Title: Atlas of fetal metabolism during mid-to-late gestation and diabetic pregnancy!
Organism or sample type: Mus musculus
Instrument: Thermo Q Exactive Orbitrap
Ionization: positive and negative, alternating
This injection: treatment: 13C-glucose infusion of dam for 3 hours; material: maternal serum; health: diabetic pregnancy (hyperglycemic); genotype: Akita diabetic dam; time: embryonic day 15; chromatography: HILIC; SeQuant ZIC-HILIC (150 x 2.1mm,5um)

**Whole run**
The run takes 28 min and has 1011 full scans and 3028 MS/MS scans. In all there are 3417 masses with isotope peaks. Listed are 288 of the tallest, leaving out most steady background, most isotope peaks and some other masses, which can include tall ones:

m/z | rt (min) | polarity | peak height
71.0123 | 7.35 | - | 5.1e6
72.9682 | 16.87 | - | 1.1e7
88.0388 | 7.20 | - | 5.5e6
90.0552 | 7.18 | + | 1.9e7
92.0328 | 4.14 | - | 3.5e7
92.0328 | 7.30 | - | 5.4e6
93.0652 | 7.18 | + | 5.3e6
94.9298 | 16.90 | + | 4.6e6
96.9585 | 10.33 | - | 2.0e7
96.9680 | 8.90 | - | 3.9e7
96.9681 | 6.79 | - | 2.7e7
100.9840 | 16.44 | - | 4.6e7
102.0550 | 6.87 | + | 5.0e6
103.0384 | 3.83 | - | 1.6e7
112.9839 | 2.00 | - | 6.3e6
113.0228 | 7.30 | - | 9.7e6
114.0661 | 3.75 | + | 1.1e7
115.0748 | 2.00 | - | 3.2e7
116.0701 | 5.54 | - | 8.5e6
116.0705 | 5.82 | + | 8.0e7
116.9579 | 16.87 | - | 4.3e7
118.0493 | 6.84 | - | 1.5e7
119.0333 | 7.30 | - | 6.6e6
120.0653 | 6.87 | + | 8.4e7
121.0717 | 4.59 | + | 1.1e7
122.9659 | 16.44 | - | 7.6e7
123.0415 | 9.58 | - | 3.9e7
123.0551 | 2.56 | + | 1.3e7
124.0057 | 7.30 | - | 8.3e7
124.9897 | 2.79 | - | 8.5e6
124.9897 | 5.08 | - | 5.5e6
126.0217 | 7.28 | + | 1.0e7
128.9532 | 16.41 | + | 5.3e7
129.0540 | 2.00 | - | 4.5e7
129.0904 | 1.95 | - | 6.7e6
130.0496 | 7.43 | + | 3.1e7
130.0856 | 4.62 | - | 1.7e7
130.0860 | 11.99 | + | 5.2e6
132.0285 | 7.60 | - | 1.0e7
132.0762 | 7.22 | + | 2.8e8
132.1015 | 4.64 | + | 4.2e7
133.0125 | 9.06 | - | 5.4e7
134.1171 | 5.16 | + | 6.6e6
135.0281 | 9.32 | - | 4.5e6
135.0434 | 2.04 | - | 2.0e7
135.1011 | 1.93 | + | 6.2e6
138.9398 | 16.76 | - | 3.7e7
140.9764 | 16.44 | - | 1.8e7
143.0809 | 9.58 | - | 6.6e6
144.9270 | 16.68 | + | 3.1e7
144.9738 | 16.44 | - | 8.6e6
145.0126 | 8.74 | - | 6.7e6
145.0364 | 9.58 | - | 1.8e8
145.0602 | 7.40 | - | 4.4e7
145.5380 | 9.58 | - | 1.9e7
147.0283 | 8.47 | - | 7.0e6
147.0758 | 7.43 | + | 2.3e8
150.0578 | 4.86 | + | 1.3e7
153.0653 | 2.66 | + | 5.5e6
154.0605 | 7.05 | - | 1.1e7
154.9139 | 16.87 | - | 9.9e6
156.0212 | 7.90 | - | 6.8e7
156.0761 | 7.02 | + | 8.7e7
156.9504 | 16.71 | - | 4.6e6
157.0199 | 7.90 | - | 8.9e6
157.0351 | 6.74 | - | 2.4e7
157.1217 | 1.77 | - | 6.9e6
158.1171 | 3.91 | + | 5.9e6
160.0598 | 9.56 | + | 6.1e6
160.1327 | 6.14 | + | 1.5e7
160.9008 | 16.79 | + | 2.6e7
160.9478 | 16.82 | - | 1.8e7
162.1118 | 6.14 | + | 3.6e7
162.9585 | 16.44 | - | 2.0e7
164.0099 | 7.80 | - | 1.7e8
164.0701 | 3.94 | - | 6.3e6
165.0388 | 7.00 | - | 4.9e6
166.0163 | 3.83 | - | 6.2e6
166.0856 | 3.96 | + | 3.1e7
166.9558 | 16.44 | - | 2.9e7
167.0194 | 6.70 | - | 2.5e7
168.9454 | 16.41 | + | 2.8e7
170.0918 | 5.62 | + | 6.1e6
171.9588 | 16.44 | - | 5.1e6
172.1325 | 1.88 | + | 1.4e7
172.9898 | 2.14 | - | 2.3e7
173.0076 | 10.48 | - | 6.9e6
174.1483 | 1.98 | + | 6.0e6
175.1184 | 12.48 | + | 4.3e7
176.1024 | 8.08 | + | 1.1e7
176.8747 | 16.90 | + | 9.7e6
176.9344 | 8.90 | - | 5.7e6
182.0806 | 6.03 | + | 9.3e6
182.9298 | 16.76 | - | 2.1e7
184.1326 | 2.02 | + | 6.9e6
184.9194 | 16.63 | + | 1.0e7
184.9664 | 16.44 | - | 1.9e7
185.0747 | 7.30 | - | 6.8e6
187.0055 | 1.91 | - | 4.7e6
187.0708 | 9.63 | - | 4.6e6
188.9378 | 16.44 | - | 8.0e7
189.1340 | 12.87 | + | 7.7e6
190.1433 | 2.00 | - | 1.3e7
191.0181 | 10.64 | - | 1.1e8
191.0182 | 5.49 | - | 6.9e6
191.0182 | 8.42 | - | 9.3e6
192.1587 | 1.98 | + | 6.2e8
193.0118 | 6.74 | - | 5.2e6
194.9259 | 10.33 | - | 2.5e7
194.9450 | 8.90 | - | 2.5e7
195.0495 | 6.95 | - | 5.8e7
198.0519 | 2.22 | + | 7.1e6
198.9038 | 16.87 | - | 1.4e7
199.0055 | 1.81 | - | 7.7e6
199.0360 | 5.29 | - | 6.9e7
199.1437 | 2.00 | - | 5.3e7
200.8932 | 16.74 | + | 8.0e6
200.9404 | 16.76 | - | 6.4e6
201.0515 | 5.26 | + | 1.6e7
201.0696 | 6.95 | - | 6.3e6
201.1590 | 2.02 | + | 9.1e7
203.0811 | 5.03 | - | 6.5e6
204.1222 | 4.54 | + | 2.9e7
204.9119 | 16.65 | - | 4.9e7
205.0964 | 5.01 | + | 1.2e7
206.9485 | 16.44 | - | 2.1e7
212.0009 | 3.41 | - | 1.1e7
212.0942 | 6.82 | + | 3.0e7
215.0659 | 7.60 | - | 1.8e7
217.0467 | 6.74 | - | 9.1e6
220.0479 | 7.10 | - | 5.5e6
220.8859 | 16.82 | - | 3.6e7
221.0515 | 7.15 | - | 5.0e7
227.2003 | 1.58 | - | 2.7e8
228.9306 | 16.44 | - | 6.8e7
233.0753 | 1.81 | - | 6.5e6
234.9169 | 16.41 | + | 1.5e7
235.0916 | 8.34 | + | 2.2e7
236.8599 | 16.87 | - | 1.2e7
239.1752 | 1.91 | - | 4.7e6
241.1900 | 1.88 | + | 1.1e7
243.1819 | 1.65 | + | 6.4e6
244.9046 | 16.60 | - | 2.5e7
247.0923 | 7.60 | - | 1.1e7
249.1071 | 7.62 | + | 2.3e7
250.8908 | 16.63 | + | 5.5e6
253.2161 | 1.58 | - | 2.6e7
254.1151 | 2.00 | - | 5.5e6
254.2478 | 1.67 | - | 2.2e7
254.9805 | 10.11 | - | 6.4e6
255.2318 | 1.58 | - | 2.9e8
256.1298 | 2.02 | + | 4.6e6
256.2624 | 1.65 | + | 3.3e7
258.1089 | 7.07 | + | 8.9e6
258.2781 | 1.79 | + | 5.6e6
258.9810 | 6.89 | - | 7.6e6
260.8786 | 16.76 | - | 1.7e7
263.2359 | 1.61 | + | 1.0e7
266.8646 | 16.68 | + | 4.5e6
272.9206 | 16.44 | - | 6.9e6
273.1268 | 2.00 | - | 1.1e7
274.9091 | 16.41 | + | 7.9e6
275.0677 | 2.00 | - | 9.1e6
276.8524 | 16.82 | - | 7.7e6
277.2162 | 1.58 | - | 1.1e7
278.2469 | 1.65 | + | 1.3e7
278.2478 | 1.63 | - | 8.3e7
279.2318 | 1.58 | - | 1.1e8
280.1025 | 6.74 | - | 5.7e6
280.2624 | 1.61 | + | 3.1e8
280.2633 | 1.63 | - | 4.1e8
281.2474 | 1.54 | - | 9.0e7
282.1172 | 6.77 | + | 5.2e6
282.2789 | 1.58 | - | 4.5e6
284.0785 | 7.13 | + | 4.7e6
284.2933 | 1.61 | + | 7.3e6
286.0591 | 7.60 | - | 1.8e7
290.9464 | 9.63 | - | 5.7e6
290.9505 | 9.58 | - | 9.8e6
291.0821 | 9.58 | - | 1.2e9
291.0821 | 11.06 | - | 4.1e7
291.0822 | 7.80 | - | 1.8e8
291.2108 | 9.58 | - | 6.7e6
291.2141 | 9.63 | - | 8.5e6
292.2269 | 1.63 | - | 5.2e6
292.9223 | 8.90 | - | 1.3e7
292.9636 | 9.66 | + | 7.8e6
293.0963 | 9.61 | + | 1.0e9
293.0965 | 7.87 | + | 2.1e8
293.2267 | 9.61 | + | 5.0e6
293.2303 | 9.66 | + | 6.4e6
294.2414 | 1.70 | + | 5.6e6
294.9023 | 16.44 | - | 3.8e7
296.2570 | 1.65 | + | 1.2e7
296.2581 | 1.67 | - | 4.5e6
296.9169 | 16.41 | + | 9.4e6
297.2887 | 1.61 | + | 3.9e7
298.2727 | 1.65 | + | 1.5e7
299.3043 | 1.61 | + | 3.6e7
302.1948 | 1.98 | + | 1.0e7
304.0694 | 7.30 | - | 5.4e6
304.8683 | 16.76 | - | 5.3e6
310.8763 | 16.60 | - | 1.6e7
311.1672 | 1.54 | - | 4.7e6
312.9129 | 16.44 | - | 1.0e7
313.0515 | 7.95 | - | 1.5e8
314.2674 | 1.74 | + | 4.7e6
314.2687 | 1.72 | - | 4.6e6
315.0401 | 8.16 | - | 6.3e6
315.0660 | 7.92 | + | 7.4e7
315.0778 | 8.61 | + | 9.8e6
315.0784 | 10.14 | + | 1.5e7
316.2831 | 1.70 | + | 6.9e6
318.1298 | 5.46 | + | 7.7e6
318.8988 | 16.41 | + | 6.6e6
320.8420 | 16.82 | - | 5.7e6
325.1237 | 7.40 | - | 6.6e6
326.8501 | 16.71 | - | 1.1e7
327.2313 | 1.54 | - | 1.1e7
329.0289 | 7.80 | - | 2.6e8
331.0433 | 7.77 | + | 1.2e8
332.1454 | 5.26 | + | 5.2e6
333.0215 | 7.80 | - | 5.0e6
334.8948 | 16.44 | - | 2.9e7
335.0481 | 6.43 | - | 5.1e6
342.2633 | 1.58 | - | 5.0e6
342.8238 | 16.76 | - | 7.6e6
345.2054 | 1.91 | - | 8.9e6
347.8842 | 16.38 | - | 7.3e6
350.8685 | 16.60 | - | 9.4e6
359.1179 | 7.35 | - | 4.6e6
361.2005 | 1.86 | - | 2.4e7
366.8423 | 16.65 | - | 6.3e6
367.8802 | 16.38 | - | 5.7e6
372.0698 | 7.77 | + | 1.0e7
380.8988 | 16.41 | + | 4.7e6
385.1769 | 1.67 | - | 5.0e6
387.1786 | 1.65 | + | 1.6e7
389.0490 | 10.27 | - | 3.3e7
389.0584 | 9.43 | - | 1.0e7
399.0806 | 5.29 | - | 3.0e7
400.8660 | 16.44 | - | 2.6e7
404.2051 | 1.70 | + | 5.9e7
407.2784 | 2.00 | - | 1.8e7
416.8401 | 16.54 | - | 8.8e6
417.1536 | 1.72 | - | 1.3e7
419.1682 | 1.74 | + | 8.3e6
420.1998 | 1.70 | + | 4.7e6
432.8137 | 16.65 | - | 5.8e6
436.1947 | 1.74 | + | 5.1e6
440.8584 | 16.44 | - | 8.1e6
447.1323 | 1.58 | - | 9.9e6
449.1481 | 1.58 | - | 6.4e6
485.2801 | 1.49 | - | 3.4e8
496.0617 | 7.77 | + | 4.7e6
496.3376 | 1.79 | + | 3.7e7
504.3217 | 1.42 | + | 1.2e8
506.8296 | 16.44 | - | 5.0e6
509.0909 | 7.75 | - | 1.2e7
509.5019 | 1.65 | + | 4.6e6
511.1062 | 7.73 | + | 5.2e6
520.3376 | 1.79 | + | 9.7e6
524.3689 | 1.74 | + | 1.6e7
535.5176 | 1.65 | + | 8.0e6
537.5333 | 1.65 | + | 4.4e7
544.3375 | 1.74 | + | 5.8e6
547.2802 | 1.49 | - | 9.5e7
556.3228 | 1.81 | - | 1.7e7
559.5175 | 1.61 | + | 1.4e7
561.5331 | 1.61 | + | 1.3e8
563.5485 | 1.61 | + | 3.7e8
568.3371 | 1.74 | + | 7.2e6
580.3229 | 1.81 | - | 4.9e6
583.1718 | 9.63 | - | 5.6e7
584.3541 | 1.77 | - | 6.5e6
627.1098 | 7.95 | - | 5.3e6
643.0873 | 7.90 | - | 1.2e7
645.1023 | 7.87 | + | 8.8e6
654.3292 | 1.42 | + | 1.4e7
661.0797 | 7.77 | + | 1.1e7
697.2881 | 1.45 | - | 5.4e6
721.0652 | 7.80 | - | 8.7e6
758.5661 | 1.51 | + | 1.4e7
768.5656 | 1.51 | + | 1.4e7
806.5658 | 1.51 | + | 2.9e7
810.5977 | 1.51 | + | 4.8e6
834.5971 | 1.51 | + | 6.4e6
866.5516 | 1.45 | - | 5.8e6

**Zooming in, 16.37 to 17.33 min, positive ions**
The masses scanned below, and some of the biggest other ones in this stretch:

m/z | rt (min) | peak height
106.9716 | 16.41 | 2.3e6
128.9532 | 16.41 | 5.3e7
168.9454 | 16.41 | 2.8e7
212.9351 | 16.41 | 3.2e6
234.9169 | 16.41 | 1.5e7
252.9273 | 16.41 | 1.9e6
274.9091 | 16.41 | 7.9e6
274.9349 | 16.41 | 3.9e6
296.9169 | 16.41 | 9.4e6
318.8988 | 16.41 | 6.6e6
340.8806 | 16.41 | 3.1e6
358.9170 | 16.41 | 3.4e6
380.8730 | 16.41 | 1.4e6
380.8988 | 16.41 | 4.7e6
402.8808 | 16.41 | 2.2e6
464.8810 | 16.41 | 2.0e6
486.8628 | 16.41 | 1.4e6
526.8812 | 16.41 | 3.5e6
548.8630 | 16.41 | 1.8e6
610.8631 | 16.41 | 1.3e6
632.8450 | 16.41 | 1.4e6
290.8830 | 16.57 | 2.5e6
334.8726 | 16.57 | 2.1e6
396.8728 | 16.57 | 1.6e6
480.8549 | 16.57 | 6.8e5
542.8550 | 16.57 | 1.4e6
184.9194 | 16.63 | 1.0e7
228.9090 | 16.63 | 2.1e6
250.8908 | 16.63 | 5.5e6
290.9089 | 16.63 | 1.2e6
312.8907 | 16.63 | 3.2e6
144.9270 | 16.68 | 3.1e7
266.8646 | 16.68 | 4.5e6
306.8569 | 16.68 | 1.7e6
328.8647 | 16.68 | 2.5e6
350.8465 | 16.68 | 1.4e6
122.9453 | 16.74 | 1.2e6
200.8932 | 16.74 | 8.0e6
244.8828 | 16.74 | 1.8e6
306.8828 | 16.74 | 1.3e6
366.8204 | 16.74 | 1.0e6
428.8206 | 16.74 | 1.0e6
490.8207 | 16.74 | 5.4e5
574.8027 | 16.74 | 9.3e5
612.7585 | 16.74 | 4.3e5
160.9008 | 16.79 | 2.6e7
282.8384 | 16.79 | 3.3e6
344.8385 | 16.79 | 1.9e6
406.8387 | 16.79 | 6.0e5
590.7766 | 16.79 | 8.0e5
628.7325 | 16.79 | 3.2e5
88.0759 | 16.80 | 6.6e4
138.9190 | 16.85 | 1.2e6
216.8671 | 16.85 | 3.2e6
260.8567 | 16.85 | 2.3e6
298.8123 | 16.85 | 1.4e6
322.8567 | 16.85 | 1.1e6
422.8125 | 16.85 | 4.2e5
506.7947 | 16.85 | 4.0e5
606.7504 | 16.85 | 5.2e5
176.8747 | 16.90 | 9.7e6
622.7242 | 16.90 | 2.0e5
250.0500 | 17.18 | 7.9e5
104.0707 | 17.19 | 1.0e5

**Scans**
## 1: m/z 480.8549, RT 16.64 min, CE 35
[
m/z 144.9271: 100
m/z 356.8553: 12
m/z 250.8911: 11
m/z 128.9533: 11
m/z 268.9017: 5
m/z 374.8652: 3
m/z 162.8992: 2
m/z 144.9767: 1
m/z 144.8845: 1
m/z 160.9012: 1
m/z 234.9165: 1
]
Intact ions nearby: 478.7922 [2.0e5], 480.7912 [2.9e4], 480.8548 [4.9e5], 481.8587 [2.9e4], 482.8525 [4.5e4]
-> Reads as inorganic or metal-containing ion.

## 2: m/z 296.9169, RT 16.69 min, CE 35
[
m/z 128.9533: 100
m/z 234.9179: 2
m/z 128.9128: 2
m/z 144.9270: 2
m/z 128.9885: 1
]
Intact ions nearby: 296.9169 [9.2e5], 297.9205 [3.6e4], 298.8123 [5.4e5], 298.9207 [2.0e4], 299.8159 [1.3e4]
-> Reads as inorganic or metal-containing ion.

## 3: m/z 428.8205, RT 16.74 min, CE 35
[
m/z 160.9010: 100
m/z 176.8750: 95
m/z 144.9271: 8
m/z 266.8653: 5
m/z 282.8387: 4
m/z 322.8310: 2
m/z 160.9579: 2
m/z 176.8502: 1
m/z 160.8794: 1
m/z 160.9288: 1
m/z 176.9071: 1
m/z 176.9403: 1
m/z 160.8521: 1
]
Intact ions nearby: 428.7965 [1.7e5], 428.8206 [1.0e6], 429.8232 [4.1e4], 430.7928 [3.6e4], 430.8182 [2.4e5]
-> Reads as inorganic or metal-containing ion.

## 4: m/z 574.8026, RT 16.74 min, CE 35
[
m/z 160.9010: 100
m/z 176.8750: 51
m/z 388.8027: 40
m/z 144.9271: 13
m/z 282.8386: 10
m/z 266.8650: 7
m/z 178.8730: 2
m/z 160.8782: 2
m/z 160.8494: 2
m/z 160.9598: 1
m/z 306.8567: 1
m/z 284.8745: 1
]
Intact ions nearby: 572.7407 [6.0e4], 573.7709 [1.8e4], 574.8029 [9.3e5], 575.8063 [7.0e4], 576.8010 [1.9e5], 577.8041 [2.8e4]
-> Reads as inorganic or metal-containing ion.

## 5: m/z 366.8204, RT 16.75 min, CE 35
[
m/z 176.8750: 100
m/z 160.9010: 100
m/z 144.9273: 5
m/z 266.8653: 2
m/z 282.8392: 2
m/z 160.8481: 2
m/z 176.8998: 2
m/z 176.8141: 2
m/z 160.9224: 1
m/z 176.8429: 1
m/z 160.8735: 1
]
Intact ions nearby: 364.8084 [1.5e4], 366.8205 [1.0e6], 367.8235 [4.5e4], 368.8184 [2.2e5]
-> Reads as inorganic or metal-containing ion.

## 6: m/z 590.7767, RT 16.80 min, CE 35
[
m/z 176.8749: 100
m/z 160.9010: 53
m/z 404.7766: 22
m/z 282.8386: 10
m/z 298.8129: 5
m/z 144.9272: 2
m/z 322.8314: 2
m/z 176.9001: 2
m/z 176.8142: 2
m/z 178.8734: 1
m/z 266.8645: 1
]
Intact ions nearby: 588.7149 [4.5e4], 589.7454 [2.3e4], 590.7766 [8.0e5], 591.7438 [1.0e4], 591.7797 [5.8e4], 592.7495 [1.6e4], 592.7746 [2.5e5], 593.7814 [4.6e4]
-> Reads as inorganic or metal-containing ion.

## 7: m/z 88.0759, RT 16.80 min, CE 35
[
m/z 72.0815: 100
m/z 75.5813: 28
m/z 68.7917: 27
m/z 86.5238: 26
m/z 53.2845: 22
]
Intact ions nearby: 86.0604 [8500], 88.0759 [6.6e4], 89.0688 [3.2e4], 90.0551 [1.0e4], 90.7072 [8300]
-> Composition C4H10NO+; not identified further. A better scan would help confirm this. Much of the strong signal is not assigned to this ion.

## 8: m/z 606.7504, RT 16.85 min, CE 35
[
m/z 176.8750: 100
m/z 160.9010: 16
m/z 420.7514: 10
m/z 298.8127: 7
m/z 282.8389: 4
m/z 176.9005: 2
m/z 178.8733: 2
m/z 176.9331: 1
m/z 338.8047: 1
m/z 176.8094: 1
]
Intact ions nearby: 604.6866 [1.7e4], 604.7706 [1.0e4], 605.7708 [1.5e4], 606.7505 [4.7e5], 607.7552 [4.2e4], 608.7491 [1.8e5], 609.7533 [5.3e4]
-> Reads as inorganic or metal-containing ion.

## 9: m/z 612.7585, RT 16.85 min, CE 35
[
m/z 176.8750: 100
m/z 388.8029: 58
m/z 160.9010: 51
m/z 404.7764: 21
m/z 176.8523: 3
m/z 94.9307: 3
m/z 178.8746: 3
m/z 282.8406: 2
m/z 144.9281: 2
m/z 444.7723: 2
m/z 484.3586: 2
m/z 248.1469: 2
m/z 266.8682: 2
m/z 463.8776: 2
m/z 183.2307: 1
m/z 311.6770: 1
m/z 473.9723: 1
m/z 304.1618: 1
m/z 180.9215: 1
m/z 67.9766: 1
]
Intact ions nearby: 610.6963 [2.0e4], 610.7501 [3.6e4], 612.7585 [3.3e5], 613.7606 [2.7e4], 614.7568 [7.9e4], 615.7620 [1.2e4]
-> Reads as inorganic or metal-containing ion.

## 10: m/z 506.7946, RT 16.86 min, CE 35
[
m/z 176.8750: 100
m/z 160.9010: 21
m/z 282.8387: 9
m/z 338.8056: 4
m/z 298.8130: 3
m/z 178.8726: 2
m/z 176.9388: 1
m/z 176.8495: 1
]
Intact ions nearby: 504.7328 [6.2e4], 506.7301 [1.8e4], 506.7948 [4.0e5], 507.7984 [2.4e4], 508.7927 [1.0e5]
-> Reads as inorganic or metal-containing ion.

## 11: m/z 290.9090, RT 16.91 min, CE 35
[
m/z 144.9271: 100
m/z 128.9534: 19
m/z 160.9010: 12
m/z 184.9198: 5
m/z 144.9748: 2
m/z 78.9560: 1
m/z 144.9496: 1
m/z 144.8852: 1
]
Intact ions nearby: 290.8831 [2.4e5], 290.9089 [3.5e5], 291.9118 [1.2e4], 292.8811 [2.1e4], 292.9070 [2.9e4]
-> Reads as inorganic or metal-containing ion.

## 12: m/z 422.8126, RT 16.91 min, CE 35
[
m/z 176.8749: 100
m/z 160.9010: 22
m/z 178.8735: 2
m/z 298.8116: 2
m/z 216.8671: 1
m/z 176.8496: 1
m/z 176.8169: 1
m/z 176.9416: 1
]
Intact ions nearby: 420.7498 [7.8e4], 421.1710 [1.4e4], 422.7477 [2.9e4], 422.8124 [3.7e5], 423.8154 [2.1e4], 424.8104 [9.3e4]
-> Reads as inorganic or metal-containing ion.

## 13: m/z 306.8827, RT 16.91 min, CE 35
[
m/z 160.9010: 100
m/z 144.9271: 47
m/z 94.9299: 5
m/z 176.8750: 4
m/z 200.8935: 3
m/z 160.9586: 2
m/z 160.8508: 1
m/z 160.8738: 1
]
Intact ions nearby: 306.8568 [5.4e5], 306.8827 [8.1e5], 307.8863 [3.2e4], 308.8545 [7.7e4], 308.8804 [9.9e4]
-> Reads as inorganic or metal-containing ion.

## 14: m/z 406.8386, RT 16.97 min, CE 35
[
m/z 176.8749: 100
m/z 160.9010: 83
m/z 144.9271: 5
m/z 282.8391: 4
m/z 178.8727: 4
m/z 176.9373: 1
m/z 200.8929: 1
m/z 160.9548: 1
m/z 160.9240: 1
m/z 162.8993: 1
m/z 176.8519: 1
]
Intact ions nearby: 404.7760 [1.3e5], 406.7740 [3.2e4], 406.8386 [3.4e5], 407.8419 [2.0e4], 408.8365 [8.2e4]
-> Reads as inorganic or metal-containing ion.

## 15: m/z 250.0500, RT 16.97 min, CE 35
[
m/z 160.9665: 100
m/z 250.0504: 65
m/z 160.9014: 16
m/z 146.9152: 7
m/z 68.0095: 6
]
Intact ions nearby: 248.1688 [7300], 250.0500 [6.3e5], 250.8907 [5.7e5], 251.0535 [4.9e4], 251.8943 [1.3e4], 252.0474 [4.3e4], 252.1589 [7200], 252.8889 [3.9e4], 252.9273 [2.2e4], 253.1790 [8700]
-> Reads as inorganic or metal-containing ion.

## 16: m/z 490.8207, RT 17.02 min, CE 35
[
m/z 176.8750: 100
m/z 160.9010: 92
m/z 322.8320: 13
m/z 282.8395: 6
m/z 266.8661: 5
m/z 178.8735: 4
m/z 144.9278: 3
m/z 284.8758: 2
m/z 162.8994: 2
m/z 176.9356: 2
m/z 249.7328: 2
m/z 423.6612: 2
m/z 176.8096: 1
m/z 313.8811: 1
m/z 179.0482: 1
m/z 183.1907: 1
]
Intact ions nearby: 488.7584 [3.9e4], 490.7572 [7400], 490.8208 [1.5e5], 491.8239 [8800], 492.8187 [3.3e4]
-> Reads as inorganic or metal-containing ion.

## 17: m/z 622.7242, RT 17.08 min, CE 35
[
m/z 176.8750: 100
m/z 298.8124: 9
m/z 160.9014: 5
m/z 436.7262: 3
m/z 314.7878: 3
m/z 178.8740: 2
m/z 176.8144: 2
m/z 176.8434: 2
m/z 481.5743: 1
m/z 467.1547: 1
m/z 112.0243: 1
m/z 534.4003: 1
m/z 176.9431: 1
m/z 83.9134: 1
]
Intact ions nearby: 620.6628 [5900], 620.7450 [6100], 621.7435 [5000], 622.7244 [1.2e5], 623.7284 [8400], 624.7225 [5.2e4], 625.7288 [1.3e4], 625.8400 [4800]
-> Reads as inorganic or metal-containing ion.

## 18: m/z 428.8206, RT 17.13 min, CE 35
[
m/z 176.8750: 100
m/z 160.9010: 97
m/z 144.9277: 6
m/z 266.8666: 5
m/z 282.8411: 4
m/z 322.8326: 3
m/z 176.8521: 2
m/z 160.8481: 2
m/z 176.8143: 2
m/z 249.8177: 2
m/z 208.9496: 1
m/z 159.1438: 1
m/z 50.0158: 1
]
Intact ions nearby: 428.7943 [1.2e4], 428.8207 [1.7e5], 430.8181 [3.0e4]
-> Reads as inorganic or metal-containing ion.

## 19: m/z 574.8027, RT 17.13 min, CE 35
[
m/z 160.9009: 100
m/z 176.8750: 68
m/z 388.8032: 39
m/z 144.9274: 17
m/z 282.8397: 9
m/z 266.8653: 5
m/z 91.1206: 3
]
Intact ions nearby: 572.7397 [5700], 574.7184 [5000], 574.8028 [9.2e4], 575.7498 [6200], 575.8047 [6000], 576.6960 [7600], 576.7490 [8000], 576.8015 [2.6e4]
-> Reads as inorganic or metal-containing ion.

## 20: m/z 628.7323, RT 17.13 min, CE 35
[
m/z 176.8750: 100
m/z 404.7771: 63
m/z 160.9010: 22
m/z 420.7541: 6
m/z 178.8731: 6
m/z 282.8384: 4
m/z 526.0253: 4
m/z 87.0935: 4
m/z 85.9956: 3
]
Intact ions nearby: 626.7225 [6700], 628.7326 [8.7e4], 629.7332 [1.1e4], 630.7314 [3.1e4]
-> Reads as inorganic or metal-containing ion.

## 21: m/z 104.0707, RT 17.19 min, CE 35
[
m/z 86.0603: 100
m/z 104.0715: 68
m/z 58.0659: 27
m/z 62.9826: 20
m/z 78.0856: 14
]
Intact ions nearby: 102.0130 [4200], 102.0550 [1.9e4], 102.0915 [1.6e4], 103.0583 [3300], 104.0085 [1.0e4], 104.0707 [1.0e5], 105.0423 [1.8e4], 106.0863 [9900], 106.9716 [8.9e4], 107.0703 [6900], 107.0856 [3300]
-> Ion C4H10NO2+, likely [M+H]+ of C4H9NO2; structure open.
Assigned peaks: 58.0659: C3H8N+ (CH2O2 lost) | 86.0603: C4H8NO+ (H2O lost) | 104.0715: precursor

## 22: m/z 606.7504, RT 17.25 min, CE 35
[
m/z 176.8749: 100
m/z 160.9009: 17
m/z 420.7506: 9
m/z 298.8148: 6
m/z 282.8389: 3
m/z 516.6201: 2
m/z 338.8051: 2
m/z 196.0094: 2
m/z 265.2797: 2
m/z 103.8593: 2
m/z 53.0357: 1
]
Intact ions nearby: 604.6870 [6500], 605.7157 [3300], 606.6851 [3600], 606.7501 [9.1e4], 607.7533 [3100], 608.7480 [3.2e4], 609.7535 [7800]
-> Reads as inorganic or metal-containing ion.

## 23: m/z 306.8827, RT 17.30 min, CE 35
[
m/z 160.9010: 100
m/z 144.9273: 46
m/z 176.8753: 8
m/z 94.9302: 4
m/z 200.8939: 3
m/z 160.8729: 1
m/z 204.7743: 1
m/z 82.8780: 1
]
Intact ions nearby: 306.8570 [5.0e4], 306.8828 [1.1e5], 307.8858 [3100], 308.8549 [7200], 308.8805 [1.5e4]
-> Reads as inorganic or metal-containing ion.

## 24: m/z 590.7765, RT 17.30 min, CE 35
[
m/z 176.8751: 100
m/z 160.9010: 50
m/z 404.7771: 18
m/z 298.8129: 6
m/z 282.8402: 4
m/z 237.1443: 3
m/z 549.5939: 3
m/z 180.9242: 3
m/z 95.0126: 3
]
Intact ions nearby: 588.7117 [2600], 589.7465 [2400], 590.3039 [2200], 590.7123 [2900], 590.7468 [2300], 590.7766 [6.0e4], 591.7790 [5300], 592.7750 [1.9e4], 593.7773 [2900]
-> Reads as inorganic or metal-containing ion.

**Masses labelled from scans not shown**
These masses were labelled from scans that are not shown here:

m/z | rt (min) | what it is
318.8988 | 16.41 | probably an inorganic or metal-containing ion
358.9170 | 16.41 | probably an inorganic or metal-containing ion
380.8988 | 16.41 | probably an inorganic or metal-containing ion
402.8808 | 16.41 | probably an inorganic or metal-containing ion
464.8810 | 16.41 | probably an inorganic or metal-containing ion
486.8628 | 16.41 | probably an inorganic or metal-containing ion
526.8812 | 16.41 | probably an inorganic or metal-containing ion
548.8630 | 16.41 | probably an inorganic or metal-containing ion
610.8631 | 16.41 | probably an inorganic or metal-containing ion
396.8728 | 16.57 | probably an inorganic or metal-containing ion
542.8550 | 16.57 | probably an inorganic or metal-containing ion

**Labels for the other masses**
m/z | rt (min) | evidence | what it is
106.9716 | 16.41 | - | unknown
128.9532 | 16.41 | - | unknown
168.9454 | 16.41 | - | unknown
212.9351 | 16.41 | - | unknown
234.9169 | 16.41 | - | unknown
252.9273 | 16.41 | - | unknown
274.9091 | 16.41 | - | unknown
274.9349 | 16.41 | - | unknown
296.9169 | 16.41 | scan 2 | probably an inorganic or metal-containing ion
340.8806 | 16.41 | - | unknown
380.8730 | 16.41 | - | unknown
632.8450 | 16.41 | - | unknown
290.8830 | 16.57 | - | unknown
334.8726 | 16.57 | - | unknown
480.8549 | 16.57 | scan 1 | probably an inorganic or metal-containing ion
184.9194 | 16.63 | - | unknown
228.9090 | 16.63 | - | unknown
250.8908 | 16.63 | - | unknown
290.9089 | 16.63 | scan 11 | probably an inorganic or metal-containing ion
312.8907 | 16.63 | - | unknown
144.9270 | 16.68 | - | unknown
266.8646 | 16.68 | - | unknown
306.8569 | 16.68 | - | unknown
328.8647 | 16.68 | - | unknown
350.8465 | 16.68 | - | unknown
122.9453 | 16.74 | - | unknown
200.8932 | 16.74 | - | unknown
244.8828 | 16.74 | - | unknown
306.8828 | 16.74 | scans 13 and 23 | probably an inorganic or metal-containing ion
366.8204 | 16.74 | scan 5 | probably an inorganic or metal-containing ion
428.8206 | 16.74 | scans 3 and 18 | probably an inorganic or metal-containing ion
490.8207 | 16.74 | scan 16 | probably an inorganic or metal-containing ion
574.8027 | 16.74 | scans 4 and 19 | probably an inorganic or metal-containing ion
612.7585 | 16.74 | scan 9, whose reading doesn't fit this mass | unknown
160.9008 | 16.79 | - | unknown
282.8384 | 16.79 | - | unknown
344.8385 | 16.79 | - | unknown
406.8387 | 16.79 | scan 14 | probably an inorganic or metal-containing ion
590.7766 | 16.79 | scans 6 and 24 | probably an inorganic or metal-containing ion
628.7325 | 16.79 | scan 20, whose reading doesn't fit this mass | unknown
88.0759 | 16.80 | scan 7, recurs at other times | probably C4H10NO+ (the spectrum may be mixed) (perhaps background, or a peak's tail)
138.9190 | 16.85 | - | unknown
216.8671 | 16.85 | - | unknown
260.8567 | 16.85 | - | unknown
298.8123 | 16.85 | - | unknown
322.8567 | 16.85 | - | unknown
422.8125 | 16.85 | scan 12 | probably an inorganic or metal-containing ion
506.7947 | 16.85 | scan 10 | probably an inorganic or metal-containing ion
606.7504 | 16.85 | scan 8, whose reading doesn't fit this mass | unknown
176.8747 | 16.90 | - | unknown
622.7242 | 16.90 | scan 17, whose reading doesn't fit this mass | unknown
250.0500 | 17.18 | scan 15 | probably an inorganic or metal-containing ion
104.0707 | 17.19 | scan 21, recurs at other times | probably C4H9NO2 [M+H]+ (perhaps background, or a peak's tail)